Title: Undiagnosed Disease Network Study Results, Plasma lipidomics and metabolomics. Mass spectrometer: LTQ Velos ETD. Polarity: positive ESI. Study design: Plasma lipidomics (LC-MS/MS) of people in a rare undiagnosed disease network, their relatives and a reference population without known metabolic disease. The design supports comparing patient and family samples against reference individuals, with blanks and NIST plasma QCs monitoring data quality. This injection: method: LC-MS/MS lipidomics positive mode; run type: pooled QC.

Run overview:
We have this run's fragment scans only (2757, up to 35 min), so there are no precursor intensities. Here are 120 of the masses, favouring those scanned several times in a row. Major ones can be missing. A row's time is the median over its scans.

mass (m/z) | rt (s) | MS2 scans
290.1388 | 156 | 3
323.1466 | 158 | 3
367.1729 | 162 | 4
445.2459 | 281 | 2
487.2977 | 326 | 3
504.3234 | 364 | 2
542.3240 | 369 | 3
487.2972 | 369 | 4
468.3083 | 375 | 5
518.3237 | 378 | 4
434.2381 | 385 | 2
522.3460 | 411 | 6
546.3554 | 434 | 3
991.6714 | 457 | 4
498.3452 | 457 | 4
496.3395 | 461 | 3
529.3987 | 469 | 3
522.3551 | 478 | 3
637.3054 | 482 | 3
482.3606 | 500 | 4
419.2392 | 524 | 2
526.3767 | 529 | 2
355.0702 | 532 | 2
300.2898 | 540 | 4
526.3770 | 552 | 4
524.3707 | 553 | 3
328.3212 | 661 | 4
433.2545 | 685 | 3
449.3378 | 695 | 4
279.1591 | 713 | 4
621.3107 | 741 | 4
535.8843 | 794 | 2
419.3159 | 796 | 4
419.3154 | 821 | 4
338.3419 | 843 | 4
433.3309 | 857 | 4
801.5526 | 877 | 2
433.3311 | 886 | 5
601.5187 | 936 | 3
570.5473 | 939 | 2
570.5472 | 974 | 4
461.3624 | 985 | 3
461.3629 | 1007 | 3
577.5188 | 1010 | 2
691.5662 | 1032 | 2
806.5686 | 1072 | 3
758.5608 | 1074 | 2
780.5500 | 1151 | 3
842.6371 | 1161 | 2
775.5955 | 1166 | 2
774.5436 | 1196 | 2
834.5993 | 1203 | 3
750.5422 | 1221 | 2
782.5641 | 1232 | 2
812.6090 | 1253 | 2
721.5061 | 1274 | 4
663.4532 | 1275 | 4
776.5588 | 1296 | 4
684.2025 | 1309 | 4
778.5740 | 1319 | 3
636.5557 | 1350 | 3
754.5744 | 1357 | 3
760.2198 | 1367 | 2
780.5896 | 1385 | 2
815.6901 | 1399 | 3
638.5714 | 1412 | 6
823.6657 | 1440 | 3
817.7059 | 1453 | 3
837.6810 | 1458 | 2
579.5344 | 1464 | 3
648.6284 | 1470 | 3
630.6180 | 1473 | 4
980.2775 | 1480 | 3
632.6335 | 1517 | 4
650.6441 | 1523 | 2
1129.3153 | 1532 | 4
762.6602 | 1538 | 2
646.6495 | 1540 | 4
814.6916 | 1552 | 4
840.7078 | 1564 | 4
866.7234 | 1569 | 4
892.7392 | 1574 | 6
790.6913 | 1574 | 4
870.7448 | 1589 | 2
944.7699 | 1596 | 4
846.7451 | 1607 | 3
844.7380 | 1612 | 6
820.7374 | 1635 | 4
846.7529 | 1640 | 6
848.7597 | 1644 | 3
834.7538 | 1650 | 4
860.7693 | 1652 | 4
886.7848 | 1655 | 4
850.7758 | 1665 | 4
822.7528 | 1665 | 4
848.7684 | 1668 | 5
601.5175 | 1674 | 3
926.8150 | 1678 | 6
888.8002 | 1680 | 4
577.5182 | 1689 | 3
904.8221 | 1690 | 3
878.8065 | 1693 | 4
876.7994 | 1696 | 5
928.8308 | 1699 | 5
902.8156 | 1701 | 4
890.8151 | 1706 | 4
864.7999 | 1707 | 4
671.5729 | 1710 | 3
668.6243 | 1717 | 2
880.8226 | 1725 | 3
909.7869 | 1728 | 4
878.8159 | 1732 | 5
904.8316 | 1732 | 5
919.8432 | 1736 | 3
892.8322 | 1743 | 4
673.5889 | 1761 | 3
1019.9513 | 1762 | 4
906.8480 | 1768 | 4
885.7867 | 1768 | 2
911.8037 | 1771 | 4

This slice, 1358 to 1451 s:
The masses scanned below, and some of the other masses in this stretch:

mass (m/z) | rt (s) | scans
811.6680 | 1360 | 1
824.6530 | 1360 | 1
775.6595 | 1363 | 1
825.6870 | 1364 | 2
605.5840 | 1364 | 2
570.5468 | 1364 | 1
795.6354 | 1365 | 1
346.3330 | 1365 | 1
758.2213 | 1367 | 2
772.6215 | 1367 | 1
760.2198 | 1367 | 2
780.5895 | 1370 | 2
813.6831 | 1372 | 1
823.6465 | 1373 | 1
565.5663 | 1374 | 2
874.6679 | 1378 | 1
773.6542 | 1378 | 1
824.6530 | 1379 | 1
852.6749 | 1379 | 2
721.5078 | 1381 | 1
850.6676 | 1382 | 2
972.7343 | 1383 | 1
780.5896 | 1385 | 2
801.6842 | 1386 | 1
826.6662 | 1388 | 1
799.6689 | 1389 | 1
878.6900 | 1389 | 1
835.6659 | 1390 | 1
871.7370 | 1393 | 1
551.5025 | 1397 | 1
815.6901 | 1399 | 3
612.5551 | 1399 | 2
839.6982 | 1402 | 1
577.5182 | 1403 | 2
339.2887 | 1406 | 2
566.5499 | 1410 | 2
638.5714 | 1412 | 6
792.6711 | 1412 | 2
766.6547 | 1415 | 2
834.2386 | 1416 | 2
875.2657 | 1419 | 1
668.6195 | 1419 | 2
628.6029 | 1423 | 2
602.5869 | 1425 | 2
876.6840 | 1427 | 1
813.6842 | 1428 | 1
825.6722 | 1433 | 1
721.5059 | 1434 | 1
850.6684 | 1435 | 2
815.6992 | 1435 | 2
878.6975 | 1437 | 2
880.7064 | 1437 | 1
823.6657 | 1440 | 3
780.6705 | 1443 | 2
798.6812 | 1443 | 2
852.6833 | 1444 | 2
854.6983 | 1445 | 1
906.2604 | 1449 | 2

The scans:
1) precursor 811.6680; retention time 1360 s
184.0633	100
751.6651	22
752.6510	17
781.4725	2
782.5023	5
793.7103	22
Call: Likely the lipid SM 42:3;O2 (C47H91N2O6P, [M+H]+). This scan alone may not settle the call.
Fragment ions:
  m/z 184.0633 C11H8N2O+•

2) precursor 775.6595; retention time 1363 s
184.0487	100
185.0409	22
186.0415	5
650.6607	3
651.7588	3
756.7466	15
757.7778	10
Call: Tentatively the lipid PE-Cer 42:1;O2 (C44H89N2O6P, [M+H]+). The selected precursor is its M+2 isotope peak.

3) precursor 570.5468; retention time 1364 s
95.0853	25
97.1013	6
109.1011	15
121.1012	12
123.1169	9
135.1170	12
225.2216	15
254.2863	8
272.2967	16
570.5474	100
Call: Tentative composition C35H72NO4+. This scan alone may not settle the call.
Fragment ions:
  m/z 95.0853 C7H11+
  m/z 97.1013 C7H13+
  m/z 109.1011 C8H13+
  m/z 121.1012 C9H13+
  m/z 123.1169 C9H15+
  m/z 135.1170 C10H15+
  m/z 225.2216 C15H29O+
  m/z 570.5474 C35H72NO4+ (precursor)

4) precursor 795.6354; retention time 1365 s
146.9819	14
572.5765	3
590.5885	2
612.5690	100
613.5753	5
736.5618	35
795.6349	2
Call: Likely formula C44H89N2O6P ([M+Na]+, ion C44H89N2NaO6P+).
Fragment ions:
  m/z 146.9819 C2H5NaO4P+
  m/z 736.5618 C41H80NNaO6P+
  m/z 795.6349 C44H89N2NaO6P+ (precursor)

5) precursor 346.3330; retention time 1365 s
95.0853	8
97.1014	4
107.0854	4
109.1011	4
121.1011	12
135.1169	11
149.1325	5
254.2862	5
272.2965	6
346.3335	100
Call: Low-mass fragments fit 135.1169 C10H15+, 121.1011 C9H13+, 109.1011 C8H13+, 107.0854 C8H11+, 97.1014 C7H13+, 95.0853 C7H11+. No formula scored well. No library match.

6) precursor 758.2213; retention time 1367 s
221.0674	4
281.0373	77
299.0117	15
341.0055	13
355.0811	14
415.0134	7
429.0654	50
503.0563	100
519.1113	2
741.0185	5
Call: Reads as siloxane background ion. This scan alone may not settle the call.

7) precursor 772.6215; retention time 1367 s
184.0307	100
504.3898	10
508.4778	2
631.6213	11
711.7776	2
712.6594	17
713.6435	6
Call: Likely formula C44H86NO7P ([M+H]+, ion C44H87NO7P+). This scan alone may not settle the call.

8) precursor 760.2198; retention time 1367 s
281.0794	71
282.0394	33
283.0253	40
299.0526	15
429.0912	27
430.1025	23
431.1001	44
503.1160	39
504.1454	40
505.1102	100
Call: Reads as siloxane background ion. This scan alone may not settle the call.

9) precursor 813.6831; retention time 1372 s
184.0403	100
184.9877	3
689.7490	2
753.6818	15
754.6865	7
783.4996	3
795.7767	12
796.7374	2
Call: Tentatively the lipid SM 42:2;O2 (C47H93N2O6P, [M+H]+). This scan alone may not settle the call.
Fragment ions:
  m/z 184.0403 C11H6NO2+

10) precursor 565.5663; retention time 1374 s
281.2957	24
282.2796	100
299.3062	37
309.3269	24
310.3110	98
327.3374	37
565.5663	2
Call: Likely N-[2-(hexadecanoylamino)ethyl]octadecanamide, CCCCCCCCCCCCCCCCCC(=O)NCCNC(=O)CCCCCCCCCCCCCCC or a close isomer (C36H72N2O2, [M+H]+).
Fragment ions:
  m/z 281.2957 C18H37N2+
  m/z 282.2796 C18H36NO+
  m/z 299.3062 C18H39N2O+
  m/z 309.3269 C20H41N2+
  m/z 310.3110 C20H40NO+
  m/z 327.3374 C20H43N2O+
  m/z 565.5663 C36H73N2O2+ (precursor)

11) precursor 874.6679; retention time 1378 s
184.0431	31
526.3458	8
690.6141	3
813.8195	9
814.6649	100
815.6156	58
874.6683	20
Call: Tentative composition C52H93NO7P+. This scan alone may not settle the call.

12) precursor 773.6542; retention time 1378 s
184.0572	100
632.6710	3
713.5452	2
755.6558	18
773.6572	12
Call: Tentative composition C44H90N2O6P+. This scan alone may not settle the call. Some main peaks are unassigned, so the spectrum may be mixed.

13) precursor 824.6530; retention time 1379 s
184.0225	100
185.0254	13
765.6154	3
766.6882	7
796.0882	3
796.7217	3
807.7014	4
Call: Tentative composition C48H91NO7P+. This scan alone may not settle the call.

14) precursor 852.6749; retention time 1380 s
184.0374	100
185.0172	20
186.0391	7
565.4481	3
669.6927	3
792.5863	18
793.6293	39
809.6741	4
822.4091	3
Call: Likely the lipid PC O-42:5 (C50H92NO7P, [M+H]+). The selected precursor is its M+2 isotope peak.

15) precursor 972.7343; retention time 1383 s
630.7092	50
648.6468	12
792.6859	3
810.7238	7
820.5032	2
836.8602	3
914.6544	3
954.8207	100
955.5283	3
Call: Tentative composition C54H102NO13+. This scan alone may not settle the call. Some main peaks are unassigned, so the spectrum may be mixed.

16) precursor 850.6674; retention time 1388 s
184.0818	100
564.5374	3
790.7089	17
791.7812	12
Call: Tentative composition C50H93NO7P+. This scan alone may not settle the call.

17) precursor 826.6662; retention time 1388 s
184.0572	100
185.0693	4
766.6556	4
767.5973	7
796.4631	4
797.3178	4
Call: Tentative composition C48H93NO7P+. This scan alone may not settle the call.

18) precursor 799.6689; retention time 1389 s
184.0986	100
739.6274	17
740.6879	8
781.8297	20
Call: Likely the lipid SM 41:2;O2 (C46H91N2O6P, [M+H]+). This scan alone may not settle the call.
Fragment ions:
  m/z 184.0986 C12H12N2+•

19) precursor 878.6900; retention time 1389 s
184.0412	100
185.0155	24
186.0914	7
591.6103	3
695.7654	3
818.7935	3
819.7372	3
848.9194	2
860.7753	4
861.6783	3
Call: Tentative composition C52H95NO7P+. The selected precursor is its M+2 isotope peak.

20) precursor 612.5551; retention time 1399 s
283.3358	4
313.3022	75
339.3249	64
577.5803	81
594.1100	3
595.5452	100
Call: Tentative composition C37H74NO5+. This scan alone may not settle the call. Some main peaks are unassigned, so the spectrum may be mixed.

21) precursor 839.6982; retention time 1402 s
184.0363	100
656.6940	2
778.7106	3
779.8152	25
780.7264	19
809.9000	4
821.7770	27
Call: Likely formula C49H95N2O6P ([M+H]+, ion C49H96N2O6P+). This scan alone may not settle the call.
Fragment ions:
  m/z 184.0363 C4H11NO5P+

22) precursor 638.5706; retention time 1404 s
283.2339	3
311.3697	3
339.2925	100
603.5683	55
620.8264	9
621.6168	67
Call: Ion formula C39H76NO5+; adduct and structure open. Some main peaks are unassigned, so the spectrum may be mixed.

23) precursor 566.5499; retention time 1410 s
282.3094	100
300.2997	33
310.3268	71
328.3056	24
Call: Tentative composition C36H72NO3+. Some main peaks are unassigned, so the spectrum may be mixed.

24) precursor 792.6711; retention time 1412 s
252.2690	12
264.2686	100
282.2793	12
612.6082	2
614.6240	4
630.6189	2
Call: Likely the lipid HexCer 42:2;O2 (C48H91NO8, [M+H-H2O]+).
Fragment ions:
  m/z 252.2690 C17H34N+
  m/z 264.2686 C18H34N+
  m/z 282.2793 C18H36NO+
  m/z 614.6240 C42H80NO+

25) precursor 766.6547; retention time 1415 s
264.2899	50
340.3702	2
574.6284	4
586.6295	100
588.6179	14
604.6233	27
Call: Likely formula C46H89NO8 ([M+H-H2O]+, ion C46H88NO7+). This scan alone may not settle the call.
Fragment ions:
  m/z 586.6295 C41H80N+

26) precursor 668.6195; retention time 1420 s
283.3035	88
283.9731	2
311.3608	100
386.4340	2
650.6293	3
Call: Ion formula C41H82NO5+; adduct and structure open. This scan alone may not settle the call. Some main peaks are unassigned, so the spectrum may be mixed.

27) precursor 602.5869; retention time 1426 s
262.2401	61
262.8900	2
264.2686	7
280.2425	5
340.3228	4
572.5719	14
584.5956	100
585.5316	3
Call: Ion formula C40H76NO2+; adduct and structure open. This scan alone may not settle the call. Some main peaks are unassigned, so the spectrum may be mixed.

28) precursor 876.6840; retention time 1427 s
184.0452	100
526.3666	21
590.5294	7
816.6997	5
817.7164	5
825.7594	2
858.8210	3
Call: Tentative composition C52H95NO7P+. This scan alone may not settle the call.

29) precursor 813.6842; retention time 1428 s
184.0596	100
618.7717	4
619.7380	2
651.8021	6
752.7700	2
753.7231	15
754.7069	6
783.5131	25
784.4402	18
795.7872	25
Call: Tentative composition C47H94N2O6P+. This scan alone may not settle the call.

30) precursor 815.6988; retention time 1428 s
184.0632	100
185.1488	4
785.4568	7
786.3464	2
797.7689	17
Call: Tentative composition C47H96N2O6P+.

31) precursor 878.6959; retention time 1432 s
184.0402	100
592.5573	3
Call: Likely formula C52H96NO7P ([M+H]+, ion C52H97NO7P+). This scan alone may not settle the call.
Fragment ions:
  m/z 184.0402 C11H6NO2+

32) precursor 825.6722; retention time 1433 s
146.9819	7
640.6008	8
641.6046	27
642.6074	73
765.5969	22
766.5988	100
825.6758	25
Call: Tentatively the lipid SM 41:1;O2 (C46H93N2O6P, [M+Na]+). The selected precursor is its M+2 isotope peak.

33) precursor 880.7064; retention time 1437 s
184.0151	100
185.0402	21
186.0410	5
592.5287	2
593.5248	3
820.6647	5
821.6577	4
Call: Tentatively the lipid PC O-44:5 (C52H96NO7P, [M+H]+). The selected precursor is its M+2 isotope peak.

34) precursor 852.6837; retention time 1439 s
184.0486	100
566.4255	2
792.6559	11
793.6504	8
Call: Tentative composition C50H95NO7P+. This scan alone may not settle the call.

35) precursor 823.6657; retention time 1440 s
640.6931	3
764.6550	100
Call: Likely formula C46H93N2O6P ([M+Na]+, ion C46H93N2NaO6P+). Likely class: Sphingolipids. This scan alone may not settle the call.

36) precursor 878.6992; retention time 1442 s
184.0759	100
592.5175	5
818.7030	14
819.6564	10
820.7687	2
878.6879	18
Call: Likely formula C52H96NO7P ([M+H]+, ion C52H97NO7P+).
Fragment ions:
  m/z 184.0759 C12H10NO+

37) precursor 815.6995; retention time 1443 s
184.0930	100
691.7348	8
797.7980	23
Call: Tentative composition C47H96N2O6P+.

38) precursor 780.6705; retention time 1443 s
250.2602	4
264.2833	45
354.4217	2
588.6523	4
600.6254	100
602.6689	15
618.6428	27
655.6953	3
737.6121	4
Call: Ion formula C47H90NO7+; adduct and structure open. This scan alone may not settle the call.

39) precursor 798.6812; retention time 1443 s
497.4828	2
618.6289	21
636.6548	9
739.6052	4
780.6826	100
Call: Tentative composition C47H92NO8+.

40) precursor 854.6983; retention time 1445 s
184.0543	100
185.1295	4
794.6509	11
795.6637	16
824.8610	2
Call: Tentative composition C50H97NO7P+. This scan alone may not settle the call. Some main peaks are unassigned, so the spectrum may be mixed.

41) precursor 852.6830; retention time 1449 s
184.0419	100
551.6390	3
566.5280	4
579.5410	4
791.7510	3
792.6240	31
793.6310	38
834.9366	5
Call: Ion formula C50H95NO7P+; adduct and structure open. This scan alone may not settle the call.

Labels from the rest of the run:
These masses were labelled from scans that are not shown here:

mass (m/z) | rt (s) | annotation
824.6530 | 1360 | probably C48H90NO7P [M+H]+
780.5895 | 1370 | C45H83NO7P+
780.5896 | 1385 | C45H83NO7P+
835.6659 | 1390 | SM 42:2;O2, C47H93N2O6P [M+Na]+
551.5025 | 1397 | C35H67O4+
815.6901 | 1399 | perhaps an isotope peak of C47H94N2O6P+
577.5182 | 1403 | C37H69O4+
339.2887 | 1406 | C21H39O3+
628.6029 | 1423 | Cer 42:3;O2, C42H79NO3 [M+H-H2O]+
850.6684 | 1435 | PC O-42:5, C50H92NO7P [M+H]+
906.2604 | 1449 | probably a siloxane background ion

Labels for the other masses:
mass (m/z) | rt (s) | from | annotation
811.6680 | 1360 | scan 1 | likely SM 42:3;O2, C47H91N2O6P [M+H]+
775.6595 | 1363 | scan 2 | perhaps an isotope peak of C44H90N2O6P+
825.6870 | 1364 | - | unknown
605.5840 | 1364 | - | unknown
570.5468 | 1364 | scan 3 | tentatively C35H72NO4+
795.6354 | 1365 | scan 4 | probably C44H89N2O6P [M+Na]+
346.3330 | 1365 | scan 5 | unknown
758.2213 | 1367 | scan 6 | probably a siloxane background ion
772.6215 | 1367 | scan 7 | probably C44H86NO7P [M+H]+
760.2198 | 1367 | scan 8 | probably a siloxane background ion
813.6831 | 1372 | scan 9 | tentatively SM 42:2;O2, C47H93N2O6P [M+H]+
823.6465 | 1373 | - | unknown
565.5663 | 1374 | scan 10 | likely N-[2-(hexadecanoylamino)ethyl]octadecanamide or an isomer, C36H72N2O2 [M+H]+, usually a lab contaminant
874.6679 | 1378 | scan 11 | tentatively C52H93NO7P+
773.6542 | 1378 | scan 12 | tentatively C44H90N2O6P+ (the spectrum may be mixed)
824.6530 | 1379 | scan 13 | tentatively C48H91NO7P+
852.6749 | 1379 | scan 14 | perhaps an isotope peak of C50H93NO7P+
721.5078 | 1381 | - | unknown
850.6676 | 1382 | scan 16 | tentatively C50H93NO7P+
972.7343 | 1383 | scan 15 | tentatively C54H102NO13+ (the spectrum may be mixed)
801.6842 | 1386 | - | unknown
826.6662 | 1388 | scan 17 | tentatively C48H93NO7P+
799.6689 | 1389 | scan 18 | likely SM 41:2;O2, C46H91N2O6P [M+H]+
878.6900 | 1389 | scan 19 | perhaps an isotope peak of C52H95NO7P+
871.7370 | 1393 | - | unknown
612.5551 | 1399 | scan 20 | tentatively C37H74NO5+ (the spectrum may be mixed)
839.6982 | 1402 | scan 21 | probably C49H95N2O6P [M+H]+
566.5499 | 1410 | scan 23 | tentatively C36H72NO3+ (the spectrum may be mixed)
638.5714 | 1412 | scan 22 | probably C39H76NO5+ (the spectrum may be mixed)
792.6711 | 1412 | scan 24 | likely HexCer 42:2;O2, C48H91NO8 [M+H-H2O]+
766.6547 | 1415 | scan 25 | probably C46H89NO8 [M+H-H2O]+
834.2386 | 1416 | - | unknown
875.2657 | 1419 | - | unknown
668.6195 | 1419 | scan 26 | probably C41H82NO5+ (the spectrum may be mixed)
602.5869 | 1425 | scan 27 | probably C40H76NO2+ (the spectrum may be mixed)
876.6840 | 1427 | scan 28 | tentatively C52H95NO7P+
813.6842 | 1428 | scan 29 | tentatively C47H94N2O6P+
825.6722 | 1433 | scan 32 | perhaps an isotope peak of C46H93N2NaO6P+
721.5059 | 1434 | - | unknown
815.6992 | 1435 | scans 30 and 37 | tentatively C47H96N2O6P+
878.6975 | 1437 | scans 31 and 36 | probably C52H96NO7P [M+H]+
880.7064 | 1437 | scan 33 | perhaps an isotope peak of C52H97NO7P+
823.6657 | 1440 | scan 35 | probably C46H93N2O6P [M+Na]+
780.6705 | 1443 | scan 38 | probably C47H90NO7+
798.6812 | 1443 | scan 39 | tentatively C47H92NO8+
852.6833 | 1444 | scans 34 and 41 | tentatively C50H95NO7P+
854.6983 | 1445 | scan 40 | tentatively C50H97NO7P+ (the spectrum may be mixed)